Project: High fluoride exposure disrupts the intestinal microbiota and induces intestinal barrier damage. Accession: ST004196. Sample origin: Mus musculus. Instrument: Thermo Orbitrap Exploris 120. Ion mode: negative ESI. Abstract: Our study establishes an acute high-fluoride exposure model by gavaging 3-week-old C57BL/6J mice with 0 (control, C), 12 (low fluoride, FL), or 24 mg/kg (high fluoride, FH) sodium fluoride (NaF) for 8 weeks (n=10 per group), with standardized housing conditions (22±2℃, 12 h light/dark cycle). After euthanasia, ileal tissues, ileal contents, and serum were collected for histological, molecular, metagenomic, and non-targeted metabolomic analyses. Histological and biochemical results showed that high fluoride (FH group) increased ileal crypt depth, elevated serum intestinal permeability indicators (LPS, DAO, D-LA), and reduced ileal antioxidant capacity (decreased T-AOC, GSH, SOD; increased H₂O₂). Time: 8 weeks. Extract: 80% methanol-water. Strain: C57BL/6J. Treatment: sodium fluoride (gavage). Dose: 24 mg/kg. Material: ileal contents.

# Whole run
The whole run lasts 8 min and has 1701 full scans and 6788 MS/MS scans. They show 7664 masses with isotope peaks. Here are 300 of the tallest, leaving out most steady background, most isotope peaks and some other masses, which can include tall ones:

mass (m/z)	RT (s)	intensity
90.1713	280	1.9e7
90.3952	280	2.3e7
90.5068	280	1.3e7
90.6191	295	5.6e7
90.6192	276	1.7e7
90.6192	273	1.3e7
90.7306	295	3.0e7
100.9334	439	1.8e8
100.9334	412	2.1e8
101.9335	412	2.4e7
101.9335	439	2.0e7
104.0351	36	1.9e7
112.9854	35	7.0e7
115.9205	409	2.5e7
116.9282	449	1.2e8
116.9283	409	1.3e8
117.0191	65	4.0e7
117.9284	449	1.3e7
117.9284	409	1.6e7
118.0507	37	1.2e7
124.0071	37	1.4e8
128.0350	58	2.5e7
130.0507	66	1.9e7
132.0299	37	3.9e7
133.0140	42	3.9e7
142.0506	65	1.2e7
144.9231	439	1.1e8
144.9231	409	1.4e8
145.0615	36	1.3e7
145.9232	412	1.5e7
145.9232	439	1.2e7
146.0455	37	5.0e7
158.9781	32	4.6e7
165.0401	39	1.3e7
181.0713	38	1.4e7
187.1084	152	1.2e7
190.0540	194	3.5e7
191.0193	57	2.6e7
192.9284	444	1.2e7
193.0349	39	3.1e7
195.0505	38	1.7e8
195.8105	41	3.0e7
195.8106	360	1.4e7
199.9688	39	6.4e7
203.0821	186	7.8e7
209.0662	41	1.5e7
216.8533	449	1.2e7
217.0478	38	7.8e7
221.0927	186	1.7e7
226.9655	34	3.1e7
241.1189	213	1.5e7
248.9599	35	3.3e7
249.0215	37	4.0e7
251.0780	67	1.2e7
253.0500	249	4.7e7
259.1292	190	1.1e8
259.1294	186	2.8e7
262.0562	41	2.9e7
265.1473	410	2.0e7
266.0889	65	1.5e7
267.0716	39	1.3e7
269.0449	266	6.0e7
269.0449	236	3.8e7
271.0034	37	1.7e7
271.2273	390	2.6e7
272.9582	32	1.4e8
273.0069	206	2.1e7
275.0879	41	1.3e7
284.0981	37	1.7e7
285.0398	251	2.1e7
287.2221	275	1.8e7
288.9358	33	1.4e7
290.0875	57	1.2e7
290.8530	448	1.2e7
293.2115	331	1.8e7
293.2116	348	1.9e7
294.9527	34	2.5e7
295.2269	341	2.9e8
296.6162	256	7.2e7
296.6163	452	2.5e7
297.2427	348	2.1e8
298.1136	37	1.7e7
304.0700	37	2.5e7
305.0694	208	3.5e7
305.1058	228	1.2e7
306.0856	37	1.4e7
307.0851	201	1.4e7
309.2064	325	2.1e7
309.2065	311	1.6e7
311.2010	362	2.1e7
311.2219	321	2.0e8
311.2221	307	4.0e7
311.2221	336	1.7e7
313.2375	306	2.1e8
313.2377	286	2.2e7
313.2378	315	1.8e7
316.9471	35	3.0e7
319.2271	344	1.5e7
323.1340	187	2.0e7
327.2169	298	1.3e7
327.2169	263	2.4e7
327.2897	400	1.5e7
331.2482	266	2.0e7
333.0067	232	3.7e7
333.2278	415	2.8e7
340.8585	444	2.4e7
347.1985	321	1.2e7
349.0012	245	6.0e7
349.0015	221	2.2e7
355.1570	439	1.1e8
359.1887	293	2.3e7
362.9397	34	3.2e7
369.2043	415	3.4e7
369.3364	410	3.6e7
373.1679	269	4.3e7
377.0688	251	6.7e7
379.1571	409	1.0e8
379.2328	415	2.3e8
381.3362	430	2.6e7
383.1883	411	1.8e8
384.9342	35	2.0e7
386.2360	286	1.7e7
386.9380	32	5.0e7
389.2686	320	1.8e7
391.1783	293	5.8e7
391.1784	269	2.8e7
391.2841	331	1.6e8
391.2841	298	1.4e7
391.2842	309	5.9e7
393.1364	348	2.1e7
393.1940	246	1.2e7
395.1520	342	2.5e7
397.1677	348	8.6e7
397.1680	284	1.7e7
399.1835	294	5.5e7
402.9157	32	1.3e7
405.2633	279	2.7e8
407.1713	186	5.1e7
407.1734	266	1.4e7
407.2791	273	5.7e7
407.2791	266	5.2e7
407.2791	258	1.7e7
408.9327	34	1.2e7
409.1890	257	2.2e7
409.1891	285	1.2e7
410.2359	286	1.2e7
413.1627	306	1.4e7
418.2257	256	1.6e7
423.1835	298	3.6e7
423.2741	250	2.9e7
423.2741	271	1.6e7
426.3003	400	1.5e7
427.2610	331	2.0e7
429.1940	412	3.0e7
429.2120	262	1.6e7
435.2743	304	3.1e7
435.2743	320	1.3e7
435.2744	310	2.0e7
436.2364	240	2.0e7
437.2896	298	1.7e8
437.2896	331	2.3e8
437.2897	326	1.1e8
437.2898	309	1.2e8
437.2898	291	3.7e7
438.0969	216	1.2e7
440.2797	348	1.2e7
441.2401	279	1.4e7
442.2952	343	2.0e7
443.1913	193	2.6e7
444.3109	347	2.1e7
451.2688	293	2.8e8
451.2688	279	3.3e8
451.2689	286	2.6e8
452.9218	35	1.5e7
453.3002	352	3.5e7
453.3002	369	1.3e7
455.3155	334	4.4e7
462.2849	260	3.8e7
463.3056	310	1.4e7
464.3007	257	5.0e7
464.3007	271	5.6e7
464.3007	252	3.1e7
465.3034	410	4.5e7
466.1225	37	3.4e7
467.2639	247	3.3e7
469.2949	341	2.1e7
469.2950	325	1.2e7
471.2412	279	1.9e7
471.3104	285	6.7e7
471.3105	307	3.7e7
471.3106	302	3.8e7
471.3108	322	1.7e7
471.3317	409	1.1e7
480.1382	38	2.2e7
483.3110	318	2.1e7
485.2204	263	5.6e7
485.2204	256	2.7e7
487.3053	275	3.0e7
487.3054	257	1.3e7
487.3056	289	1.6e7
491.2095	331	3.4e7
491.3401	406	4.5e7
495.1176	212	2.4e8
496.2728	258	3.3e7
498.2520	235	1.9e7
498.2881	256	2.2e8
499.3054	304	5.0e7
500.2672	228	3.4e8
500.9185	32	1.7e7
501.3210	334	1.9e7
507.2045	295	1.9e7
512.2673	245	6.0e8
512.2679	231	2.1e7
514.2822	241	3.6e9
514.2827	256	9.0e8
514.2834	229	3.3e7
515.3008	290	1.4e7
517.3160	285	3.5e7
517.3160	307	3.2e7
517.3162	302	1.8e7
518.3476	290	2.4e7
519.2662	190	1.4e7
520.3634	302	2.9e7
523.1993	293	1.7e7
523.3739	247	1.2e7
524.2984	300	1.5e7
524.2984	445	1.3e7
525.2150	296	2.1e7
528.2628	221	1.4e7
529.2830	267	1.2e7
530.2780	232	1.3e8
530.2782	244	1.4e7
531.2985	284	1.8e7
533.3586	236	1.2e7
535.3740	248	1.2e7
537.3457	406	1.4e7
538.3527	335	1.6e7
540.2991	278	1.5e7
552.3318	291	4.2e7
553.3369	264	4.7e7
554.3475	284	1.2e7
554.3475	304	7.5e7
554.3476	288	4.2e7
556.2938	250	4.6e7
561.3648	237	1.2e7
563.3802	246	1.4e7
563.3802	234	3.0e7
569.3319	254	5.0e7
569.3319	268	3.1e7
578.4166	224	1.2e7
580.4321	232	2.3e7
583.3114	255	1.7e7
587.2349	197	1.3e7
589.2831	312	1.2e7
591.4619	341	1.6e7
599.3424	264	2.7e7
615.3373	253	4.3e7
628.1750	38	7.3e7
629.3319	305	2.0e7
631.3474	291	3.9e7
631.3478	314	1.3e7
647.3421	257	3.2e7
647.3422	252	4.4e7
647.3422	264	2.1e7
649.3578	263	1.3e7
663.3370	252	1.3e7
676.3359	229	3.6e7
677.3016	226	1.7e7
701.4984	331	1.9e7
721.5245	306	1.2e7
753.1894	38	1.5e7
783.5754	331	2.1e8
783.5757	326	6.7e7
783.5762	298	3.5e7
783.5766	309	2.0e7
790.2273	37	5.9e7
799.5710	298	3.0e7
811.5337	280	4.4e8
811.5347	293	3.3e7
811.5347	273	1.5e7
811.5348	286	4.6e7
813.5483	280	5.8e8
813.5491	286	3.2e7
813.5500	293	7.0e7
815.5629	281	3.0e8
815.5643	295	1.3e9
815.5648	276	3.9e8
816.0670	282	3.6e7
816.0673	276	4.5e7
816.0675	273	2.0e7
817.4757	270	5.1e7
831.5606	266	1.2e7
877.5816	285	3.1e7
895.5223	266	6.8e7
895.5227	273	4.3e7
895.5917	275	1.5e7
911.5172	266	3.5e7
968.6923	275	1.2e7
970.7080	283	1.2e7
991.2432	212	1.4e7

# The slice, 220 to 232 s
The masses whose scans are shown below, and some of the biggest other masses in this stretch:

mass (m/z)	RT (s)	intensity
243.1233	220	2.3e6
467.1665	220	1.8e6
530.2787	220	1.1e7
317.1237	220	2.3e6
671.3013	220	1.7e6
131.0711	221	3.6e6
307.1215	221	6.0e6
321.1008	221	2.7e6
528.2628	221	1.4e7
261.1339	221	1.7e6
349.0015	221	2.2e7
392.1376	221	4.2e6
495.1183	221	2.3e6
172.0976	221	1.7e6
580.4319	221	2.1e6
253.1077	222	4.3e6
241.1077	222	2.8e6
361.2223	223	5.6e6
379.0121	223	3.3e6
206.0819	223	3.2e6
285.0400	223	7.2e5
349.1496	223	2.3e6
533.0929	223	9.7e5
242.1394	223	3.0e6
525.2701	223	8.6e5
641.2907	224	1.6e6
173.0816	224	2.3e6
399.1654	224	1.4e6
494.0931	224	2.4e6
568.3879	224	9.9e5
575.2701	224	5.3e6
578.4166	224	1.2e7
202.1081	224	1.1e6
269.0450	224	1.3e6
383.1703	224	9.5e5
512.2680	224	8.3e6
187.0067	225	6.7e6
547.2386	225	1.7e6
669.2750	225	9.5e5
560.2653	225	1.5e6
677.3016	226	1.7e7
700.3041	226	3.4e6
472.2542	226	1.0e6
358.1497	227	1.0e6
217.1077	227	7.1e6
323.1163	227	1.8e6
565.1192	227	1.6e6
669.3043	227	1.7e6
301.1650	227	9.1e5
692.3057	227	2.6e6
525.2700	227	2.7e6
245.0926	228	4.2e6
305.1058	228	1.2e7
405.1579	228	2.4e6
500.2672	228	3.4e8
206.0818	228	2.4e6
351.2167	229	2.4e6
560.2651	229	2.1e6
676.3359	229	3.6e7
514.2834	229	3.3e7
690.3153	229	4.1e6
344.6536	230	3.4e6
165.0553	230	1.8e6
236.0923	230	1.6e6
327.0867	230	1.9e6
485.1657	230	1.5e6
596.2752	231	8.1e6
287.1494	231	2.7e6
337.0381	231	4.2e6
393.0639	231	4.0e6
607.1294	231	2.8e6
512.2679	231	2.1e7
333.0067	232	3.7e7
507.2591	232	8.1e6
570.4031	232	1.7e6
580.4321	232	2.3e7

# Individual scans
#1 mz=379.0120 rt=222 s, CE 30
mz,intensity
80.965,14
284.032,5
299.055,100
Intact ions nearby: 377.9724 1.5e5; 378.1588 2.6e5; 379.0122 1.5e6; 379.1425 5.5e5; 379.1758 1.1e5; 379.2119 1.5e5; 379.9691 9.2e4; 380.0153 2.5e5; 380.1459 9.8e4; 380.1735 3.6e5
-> Likely formula C16H12O9S ([M-H]-, ion C16H11O9S-). Estimated probability 0.94.
Structure candidates for C16H12O9S [M-H]-, most likely first:
  COc1cc(O)c2c(=O)cc(-c3ccccc3O)oc2c1OS(=O)(=O)O (in silico): 12%
  COc1cc(O)c2c(=O)cc(-c3ccccc3OS(=O)(=O)O)oc2c1O (in silico): 3%
  none of these: 85%
Fragment ions:
  299.055 C16H11O6-
  80.965 HO3S-

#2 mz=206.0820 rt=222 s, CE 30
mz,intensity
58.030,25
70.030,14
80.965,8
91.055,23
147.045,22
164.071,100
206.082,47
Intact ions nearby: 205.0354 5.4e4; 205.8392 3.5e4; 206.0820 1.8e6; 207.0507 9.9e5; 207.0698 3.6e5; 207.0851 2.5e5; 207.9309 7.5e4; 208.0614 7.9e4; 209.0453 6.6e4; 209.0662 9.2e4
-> N-acetylphenylalanine, C11H13NO3, [M-H]-, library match (level 2). SMILES CC(=O)NC(Cc1ccccc1)C(=O)O Regioisomers cannot be ruled out by MS2.
Fragment ions:
  206.082 C11H12NO3- (precursor)
  164.071 C9H10NO2-
  147.045 C9H7O2-
  91.055 C7H7-
  70.030 C3H4NO-
  58.030 C2H4NO-

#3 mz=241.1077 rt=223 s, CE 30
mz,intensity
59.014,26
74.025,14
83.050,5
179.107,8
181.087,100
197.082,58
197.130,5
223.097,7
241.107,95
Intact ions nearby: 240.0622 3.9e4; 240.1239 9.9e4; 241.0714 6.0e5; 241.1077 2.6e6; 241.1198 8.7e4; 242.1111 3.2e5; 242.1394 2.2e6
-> Composition C12H17O5-; not identified further. Estimated probability 1.00.
Fragment ions:
  241.107 C12H17O5- (precursor)
  223.097 C12H15O4-
  197.082 C10H13O4-
  181.087 C10H13O3-
  179.107 C11H15O2-
  83.050 C5H7O-
  59.014 C2H3O2-

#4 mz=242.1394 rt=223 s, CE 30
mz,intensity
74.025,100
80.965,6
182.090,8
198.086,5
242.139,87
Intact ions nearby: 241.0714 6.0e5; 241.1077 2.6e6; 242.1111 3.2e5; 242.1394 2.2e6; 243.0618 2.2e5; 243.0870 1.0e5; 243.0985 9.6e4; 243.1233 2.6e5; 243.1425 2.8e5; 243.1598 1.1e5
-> Likely formula C12H21NO4 ([M-H]-, ion C12H20NO4-). Estimated probability 0.97. Class: Carboxylic acids and derivatives.
Fragment ions:
  242.139 C12H20NO4- (precursor)
  74.025 C2H4NO2-

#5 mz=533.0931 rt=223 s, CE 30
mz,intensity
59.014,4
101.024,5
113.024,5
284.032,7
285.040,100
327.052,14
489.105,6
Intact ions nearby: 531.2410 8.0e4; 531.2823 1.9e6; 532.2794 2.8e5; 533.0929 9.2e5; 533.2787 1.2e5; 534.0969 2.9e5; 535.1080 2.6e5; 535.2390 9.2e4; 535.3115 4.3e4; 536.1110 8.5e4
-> [M-H]- of C24H22O14; probably Luteolin 7-O-(6''-malonylglucoside), O=C(O)CC(=O)OCC1OC(Oc2cc(O)c3c(=O)cc(-c4ccc(O)c(O)c4)oc3c2)C(O)C(O)C1O or a near isomer. Estimated probability 0.86.
Structure candidates for C24H22O14 [M-H]-, most likely first:
  Luteolin 7-O-(6''-malonylglucoside), O=C(O)CC(=O)OCC1OC(Oc2cc(O)c3c(=O)cc(-c4ccc(O)c(O)c4)oc3c2)C(O)C(O)C1O: 9%
  O=C(O)CC(=O)OCC1OC(Oc2cc(O)c3c(=O)c(O)c(-c4ccc(O)cc4)oc3c2)C(O)C(O)C1O: 5%
  none of these: 86%
Fragment ions:
  285.040 C15H9O6-
  113.024 C5H5O3-
  101.024 C4H5O3-
  59.014 C2H3O2-

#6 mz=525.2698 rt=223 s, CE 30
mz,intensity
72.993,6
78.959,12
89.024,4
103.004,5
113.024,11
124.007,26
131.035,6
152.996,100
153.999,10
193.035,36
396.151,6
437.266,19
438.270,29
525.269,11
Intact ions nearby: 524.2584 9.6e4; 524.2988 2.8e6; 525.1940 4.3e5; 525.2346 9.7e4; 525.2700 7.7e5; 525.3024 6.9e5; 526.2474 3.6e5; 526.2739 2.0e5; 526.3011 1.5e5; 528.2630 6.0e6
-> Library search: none. No formula scored well. By mass alone: 131.035 C5H7O4-, 113.024 C5H5O3-, 103.004 C3H3O4-, 72.993 C2HO3-. The spectrum may be mixed.

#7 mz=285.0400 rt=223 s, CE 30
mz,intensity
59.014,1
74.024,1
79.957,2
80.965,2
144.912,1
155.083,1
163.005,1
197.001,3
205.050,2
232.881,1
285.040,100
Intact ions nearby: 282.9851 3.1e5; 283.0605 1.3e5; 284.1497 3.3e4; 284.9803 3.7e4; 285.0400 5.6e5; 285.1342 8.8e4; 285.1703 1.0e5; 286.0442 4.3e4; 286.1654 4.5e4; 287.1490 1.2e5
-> Elutes with scan 5, whose fragments include this mass, so it may be a piece formed before the scan. Without that clue: Ion formula probably C15H9O6-. This ion alone may not settle the call.

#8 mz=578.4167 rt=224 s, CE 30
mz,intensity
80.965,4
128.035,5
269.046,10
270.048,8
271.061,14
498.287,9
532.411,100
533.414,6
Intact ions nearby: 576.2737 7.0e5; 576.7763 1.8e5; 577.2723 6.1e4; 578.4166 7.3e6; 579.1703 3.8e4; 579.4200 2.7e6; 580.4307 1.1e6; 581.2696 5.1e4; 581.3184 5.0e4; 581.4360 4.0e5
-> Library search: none. Formula candidates: C32H56N3O6-, score 0.67. Under C32H56N3O6-: assigned ions: 532.411 C31H54N3O4-, 271.061 C15H11O5-, 269.046 C15H9O5-, 128.035 C5H6NO3-. Precursor loses CH2O2 to 532.411.

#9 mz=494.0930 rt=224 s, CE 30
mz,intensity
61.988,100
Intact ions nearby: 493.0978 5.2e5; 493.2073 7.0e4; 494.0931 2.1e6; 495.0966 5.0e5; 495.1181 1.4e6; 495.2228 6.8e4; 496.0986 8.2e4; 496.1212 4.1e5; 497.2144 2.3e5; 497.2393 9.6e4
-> Formula only (level 4): ion C21H20NO13-; adduct uncertain.

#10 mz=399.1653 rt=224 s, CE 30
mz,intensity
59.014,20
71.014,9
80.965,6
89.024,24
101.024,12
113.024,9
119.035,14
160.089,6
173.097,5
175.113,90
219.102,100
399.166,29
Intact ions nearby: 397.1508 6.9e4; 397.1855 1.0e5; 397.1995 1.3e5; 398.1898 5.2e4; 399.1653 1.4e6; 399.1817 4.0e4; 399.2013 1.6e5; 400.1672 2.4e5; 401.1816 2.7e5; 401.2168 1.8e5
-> Level 3: C19H28O9 | [M-H]- | Hexose + or isomer | CC1=CC(=O)CC(C)(C)C1(O)C=CC(=O)COC1OC(CO)C(O)C(O)C1O. (Lipids and lipid-like molecules / Fatty Acyls).
Fragment ions:
  399.166 C19H27O9- (precursor)
  219.102 C13H15O3-
  175.113 C12H15O-
  173.097 C12H13O-
  119.035 C4H7O4-
  113.024 C5H5O3-
  101.024 C4H5O3-
  89.024 C3H5O3-
  71.014 C3H3O2-
  59.014 C2H3O2-

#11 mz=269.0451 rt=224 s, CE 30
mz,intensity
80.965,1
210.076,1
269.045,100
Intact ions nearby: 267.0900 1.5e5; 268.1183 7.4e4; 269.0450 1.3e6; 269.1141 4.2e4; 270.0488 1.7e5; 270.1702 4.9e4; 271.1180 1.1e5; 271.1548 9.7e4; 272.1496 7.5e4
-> Composition C15H9O5-; not identified further. May be an in-source fragment.

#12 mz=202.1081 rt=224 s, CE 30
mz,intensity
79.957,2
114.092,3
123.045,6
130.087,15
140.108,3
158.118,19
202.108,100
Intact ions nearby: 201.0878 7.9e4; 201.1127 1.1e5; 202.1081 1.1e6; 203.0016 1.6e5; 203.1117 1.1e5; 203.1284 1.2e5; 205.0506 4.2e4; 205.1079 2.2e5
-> Likely formula C9H17NO4 ([M-H]-, ion C9H16NO4-). Estimated probability 0.98. Class: Carboxylic acids and derivatives.
Fragment ions:
  202.108 C9H16NO4- (precursor)
  158.118 C8H16NO2-
  140.108 C8H14NO-
  130.087 C6H12NO2-
  123.045 C7H7O2-
  114.092 C6H12NO-

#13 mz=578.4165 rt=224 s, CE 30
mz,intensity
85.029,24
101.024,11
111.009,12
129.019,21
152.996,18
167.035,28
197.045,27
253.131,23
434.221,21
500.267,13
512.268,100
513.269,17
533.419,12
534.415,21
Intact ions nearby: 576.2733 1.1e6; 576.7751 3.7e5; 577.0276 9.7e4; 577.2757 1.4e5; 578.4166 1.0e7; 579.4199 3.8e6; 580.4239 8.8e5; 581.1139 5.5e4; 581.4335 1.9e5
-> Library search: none. No formula scored well. By mass alone: 129.019 C5H5O4-, 111.009 C5H3O3-, 101.024 C4H5O3-, 85.029 C4H5O2-.

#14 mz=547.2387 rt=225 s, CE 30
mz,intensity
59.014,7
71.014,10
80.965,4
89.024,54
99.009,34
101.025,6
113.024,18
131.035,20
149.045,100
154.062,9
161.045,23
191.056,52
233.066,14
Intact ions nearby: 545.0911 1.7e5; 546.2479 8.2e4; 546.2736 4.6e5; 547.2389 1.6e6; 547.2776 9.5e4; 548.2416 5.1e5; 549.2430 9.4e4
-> Composition C25H39O13-; not identified further. Estimated probability 1.00.
Fragment ions:
  233.066 C9H13O7-
  191.056 C7H11O6-
  161.045 C6H9O5-
  149.045 C5H9O5-
  131.035 C5H7O4-
  113.024 C5H5O3-
  101.025 C4H5O3-
  99.009 C4H3O3-
  89.024 C3H5O3-
  71.014 C3H3O2-
  59.014 C2H3O2-

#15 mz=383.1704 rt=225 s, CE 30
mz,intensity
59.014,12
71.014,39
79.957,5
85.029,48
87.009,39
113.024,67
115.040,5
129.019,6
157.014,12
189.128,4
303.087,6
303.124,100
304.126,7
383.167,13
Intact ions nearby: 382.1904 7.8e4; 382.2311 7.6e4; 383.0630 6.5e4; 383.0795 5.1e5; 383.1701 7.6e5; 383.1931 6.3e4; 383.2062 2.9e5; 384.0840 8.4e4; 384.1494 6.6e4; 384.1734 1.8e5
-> Likely formula C19H28O8 ([M-H]-, ion C19H27O8-). Estimated probability 0.99.
Fragment ions:
  383.167 C19H27O8- (precursor)
  303.124 C17H19O5-
  303.087 C16H15O6-
  189.128 C13H17O-
  157.014 C6H5O5-
  129.019 C5H5O4-
  115.040 C5H7O3-
  113.024 C5H5O3-
  87.009 C3H3O3-
  85.029 C4H5O2-
  71.014 C3H3O2-
  59.014 C2H3O2-

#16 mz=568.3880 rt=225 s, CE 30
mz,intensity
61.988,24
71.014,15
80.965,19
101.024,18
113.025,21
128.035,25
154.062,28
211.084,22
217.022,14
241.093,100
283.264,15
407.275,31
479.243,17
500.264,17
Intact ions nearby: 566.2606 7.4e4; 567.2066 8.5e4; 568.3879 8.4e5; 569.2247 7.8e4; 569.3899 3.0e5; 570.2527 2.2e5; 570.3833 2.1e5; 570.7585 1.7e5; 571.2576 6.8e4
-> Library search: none. No formula scored well. By mass alone: 154.062 C6H8N3O2-, 128.035 C5H6NO3-, 101.024 C4H5O3-, 71.014 C3H3O2-.

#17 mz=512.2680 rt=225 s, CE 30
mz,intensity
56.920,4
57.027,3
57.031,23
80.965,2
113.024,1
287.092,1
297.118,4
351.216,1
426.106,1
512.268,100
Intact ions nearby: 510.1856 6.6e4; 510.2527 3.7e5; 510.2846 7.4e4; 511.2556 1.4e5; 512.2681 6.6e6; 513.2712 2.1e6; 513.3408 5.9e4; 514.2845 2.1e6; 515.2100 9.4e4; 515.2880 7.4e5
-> Ion formula probably C26H42NO7S-. This spectrum alone may not be enough to confirm it.

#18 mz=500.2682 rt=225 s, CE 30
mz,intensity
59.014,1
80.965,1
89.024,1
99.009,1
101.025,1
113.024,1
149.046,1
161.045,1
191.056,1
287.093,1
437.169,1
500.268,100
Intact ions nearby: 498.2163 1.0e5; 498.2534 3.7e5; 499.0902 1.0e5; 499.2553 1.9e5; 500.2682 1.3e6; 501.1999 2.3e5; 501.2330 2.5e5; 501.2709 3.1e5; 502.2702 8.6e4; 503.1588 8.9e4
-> Ion formula probably C25H42NO7S-. This scan alone may not settle the call. Estimated probability 0.73.
Fragment ions:
  500.268 C25H42NO7S- (precursor)
  191.056 C7H11O6-
  161.045 C6H9O5-
  149.046 C5H9O5-
  113.024 C5H5O3-
  101.025 C4H5O3-
  99.009 C4H3O3-
  89.024 C3H5O3-
  80.965 HO3S-
  59.014 C2H3O2-

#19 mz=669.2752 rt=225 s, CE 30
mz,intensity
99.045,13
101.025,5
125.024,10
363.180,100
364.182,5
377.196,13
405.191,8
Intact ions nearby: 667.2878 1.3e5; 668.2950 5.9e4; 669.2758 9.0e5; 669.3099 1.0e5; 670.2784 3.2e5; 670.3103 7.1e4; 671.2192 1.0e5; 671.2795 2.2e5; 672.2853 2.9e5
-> Likely formula C32H46O15 ([M-H]-, ion C32H45O15-). Estimated probability 0.84.
Fragment ions:
  405.191 C22H29O7-
  377.196 C21H29O6-
  363.180 C20H27O6-
  125.024 C6H5O3-
  101.025 C4H5O3-
  99.045 C5H7O2-

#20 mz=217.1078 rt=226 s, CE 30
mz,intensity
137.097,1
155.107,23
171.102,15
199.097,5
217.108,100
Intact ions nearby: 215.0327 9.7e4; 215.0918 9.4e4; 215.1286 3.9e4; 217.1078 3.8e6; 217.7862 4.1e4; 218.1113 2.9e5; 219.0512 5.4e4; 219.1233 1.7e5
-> Composition C10H17O5-; not identified further. Estimated probability 1.00.
Fragment ions:
  217.108 C10H17O5- (precursor)
  199.097 C10H15O4-
  171.102 C9H15O3-
  155.107 C9H15O2-
  137.097 C9H13O-

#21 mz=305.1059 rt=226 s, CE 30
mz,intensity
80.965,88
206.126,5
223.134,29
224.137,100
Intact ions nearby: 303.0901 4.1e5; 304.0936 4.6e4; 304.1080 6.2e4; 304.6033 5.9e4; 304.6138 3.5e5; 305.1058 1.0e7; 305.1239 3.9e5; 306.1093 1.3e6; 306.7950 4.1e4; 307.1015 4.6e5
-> Ion formula probably C13H21O6S-. Estimated probability 0.51.
Fragment ions:
  223.134 C13H19O3-
  80.965 HO3S-

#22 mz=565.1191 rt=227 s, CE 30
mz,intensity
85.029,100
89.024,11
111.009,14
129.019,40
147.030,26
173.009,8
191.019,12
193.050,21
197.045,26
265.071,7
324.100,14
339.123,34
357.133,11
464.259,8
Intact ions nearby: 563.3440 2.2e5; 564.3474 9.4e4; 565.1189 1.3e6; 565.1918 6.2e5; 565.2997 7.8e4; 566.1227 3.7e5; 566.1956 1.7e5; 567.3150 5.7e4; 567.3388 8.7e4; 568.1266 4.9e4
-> Likely formula C25H26O15 ([M-H]-, ion C25H25O15-). Estimated probability 0.96. Class: Organooxygen compounds.
Structure candidates for C25H26O15 [M-H]-, most likely first:
  COc1cc(C=CC(=O)OC(C(=O)O)C(O)C(O)C(OC(=O)c2cc(OC)c(O)c(OC)c2)C(=O)O)ccc1O (in silico): 9%
  COc1cc(C=CC(=O)OC(C(O)C(=O)O)C(O)C(OC(=O)c2cc(OC)c(O)c(OC)c2)C(=O)O)ccc1O (in silico): 4%
  COc1cc(C=CC(=O)OC(C(OC(=O)c2cc(OC)c(O)c(OC)c2)C(=O)O)C(O)C(O)C(=O)O)ccc1O (in silico): 3%
  none of these: 84%
Fragment ions:
  357.133 C20H21O6-
  339.123 C20H19O5-
  324.100 C19H16O5-•
  265.071 C13H13O6-
  197.045 C9H9O5-
  193.050 C10H9O4-
  191.019 C6H7O7-
  173.009 C6H5O6-
  147.030 C5H7O5-
  129.019 C5H5O4-
  111.009 C5H3O3-
  89.024 C3H5O3-
  85.029 C4H5O2-

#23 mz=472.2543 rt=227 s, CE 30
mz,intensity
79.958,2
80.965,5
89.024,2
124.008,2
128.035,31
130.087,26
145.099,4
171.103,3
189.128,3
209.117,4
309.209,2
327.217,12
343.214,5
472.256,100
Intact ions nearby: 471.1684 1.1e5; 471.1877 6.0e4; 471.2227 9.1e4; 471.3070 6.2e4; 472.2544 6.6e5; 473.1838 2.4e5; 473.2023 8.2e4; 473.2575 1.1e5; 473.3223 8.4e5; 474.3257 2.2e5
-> Ion formula probably C23H38NO9-. Estimated probability 0.51.
Fragment ions:
  472.256 C23H38NO9- (precursor)
  343.214 C21H29NO3-•
  327.217 C18H31O5-
  209.117 C12H17O3-
  189.128 C13H17O-
  171.103 C9H15O3-
  130.087 C6H12NO2-
  128.035 C5H6NO3-
  89.024 C3H5O3-

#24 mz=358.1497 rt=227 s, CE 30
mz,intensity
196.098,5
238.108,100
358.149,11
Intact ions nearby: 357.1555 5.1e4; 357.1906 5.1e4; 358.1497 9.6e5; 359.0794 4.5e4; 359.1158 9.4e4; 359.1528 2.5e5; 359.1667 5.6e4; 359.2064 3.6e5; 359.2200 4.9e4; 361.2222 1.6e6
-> Ion formula probably C16H24NO8-. Estimated probability 0.83.
Fragment ions:
  358.149 C16H24NO8- (precursor)
  238.108 C12H16NO4-
  196.098 C10H14NO3-

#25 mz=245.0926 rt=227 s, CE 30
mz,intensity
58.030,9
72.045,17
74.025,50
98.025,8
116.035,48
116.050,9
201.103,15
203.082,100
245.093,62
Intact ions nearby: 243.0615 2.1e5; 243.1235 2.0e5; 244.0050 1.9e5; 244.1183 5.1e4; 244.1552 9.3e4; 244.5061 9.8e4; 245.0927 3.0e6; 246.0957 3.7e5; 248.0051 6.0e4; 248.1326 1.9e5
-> [M-H]-, C13H14N2O3, CC(=O)NC(Cc1c[nH]c2ccccc12)C(=O)O, N-Acetyltryptophan [level 2].
Fragment ions:
  245.093 C13H13N2O3- (precursor)
  203.082 C11H11N2O2-
  201.103 C12H13N2O-
  116.050 C8H6N-
  116.035 C4H6NO3-
  98.025 C4H4NO2-
  74.025 C2H4NO2- glycinate
  72.045 C3H6NO-
  58.030 C2H4NO-

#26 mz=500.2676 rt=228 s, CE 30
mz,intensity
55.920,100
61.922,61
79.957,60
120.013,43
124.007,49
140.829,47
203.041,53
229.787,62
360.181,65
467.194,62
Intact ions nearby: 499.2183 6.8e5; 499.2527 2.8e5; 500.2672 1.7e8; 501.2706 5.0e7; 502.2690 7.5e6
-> Ion formula probably C25H42NO7S-. This scan alone may not settle the call. Some main peaks are unassigned, so the spectrum may be mixed.

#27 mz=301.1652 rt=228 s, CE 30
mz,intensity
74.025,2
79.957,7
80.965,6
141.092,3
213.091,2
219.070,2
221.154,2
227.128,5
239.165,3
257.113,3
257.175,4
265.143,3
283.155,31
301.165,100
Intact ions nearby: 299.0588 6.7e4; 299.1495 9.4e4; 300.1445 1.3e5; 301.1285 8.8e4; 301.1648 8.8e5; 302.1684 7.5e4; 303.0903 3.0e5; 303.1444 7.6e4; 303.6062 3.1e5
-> Ion formula probably C15H25O6-. Estimated probability 0.89.
Fragment ions:
  301.165 C15H25O6- (precursor)
  283.155 C15H23O5-
  265.143 C15H21O4-
  257.175 C14H25O4-
  239.165 C14H23O3-
  227.128 C12H19O4-
  221.154 C14H21O2-
  213.091 C14H13O2-
  141.092 C8H13O2-

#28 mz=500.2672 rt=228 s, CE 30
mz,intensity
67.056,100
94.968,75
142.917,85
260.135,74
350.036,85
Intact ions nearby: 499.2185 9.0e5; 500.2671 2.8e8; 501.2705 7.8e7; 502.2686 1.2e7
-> Ion formula probably C25H42NO7S-. This scan alone may not settle the call.

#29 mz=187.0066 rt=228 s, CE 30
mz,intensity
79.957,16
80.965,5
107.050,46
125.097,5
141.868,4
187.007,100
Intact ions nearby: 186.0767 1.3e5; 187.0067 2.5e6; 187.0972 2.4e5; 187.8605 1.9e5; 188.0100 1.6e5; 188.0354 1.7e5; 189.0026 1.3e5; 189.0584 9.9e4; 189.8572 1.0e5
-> Likely p-Cresol sulfate, Cc1ccc(OS(=O)(=O)O)cc1 (C7H8O4S, [M-H]-). Estimated probability 0.73. Class: Organic sulfuric acids and derivatives.
Structure candidates for C7H8O4S [M-H]-, most likely first:
  p-Cresol sulfate, Cc1ccc(OS(=O)(=O)O)cc1: 73%
  o-cresol sulfate, Cc1ccccc1OS(=O)(=O)O: 5%
  none of these: 22%
Fragment ions:
  187.007 C7H7O4S- (precursor)
  107.050 C7H7O-
  80.965 HO3S-

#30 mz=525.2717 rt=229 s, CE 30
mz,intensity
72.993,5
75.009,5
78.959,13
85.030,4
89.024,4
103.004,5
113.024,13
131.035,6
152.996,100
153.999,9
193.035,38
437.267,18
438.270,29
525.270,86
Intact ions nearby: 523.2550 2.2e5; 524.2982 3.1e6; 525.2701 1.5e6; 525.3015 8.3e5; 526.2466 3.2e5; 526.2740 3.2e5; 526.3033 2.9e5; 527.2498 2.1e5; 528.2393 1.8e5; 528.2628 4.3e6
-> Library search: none. No formula scored well. By mass alone: 131.035 C5H7O4-, 113.024 C5H5O3-, 103.004 C3H3O4-, 75.009 C2H3O3-, 72.993 C2HO3-.

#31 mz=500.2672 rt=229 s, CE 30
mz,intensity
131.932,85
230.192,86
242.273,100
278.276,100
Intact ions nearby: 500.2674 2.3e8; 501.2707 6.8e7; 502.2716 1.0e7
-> Ion formula probably C25H42NO7S-. This scan alone may not settle the call.

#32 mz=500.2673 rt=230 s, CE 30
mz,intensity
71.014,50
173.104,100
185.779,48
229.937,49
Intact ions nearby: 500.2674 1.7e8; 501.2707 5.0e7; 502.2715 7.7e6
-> Ion formula probably C25H42NO7S-. This scan alone may not settle the call.

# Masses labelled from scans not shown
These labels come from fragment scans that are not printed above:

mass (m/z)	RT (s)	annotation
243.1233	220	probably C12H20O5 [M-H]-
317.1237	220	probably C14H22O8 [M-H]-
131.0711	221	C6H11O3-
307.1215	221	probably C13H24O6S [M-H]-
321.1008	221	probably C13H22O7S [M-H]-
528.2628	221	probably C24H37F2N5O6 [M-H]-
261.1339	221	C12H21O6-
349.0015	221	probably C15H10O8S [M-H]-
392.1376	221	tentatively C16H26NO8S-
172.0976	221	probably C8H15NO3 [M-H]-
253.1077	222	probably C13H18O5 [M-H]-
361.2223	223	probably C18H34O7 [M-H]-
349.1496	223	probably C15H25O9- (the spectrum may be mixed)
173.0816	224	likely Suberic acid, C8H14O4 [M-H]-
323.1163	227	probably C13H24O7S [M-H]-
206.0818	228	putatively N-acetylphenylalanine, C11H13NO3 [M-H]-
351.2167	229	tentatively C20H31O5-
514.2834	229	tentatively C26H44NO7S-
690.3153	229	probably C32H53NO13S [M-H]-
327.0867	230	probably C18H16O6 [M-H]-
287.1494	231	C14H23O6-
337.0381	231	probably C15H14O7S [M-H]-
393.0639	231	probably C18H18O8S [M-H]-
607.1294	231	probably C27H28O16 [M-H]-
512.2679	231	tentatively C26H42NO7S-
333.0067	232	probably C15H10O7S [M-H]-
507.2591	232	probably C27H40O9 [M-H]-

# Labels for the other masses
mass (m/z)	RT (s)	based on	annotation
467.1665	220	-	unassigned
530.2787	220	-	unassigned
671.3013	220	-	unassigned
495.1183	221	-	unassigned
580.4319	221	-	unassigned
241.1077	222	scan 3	C12H17O5-
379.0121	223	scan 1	probably C16H12O9S [M-H]-
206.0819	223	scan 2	putatively N-acetylphenylalanine, C11H13NO3 [M-H]-
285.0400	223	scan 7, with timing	C15H9O6-, probably an in-source fragment of the molecule that gives 533.0929 (likely Luteolin 7-O-(6''-malonylglucoside) or an isomer)
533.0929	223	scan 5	likely Luteolin 7-O-(6''-malonylglucoside) or an isomer, C24H22O14 [M-H]-
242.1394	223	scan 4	probably C12H21NO4 [M-H]-
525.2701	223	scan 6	unassigned
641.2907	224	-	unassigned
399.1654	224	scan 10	tentatively Hexose + or an isomer, C19H28O9 [M-H]-
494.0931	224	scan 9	C21H20NO13-
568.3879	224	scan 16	unassigned
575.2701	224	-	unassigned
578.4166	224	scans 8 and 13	unassigned
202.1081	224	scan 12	probably C9H17NO4 [M-H]-
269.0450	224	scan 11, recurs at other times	probably C15H9O5- (perhaps background, or a peak's tail)
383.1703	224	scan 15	probably C19H28O8 [M-H]-
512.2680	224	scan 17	tentatively C26H42NO7S-
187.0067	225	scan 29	likely p-Cresol sulfate, C7H8O4S [M-H]-
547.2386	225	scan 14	C25H39O13-
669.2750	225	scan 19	probably C32H46O15 [M-H]-
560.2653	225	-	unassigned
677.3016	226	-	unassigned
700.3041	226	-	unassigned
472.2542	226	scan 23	tentatively C23H38NO9-
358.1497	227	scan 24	tentatively C16H24NO8-
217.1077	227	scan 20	C10H17O5-
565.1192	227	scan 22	probably C25H26O15 [M-H]-
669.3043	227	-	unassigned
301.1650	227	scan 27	tentatively C15H25O6-
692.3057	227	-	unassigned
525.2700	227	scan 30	unassigned
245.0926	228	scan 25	putatively N-Acetyltryptophan, C13H14N2O3 [M-H]-
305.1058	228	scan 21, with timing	probably [M-H-H2O]- of the molecule that gives 323.1163 (C13H24O7S)
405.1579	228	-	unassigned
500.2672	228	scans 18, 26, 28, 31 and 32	tentatively C25H42NO7S-
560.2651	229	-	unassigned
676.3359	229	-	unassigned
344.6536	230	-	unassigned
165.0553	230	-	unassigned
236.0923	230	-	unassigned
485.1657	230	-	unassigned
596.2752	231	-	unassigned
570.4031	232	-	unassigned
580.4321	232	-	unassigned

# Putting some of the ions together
- At 223 s, 2 masses probably come from one molecule, likely Luteolin 7-O-(6''-malonylglucoside) or an isomer (C24H22O14): 533.0929 [M-H]- and 285.0400 fragment.
- At 227 s, 2 masses probably come from one molecule, C13H24O7S: 323.1163 [M-H]- and 305.1058 [M-H-H2O]-.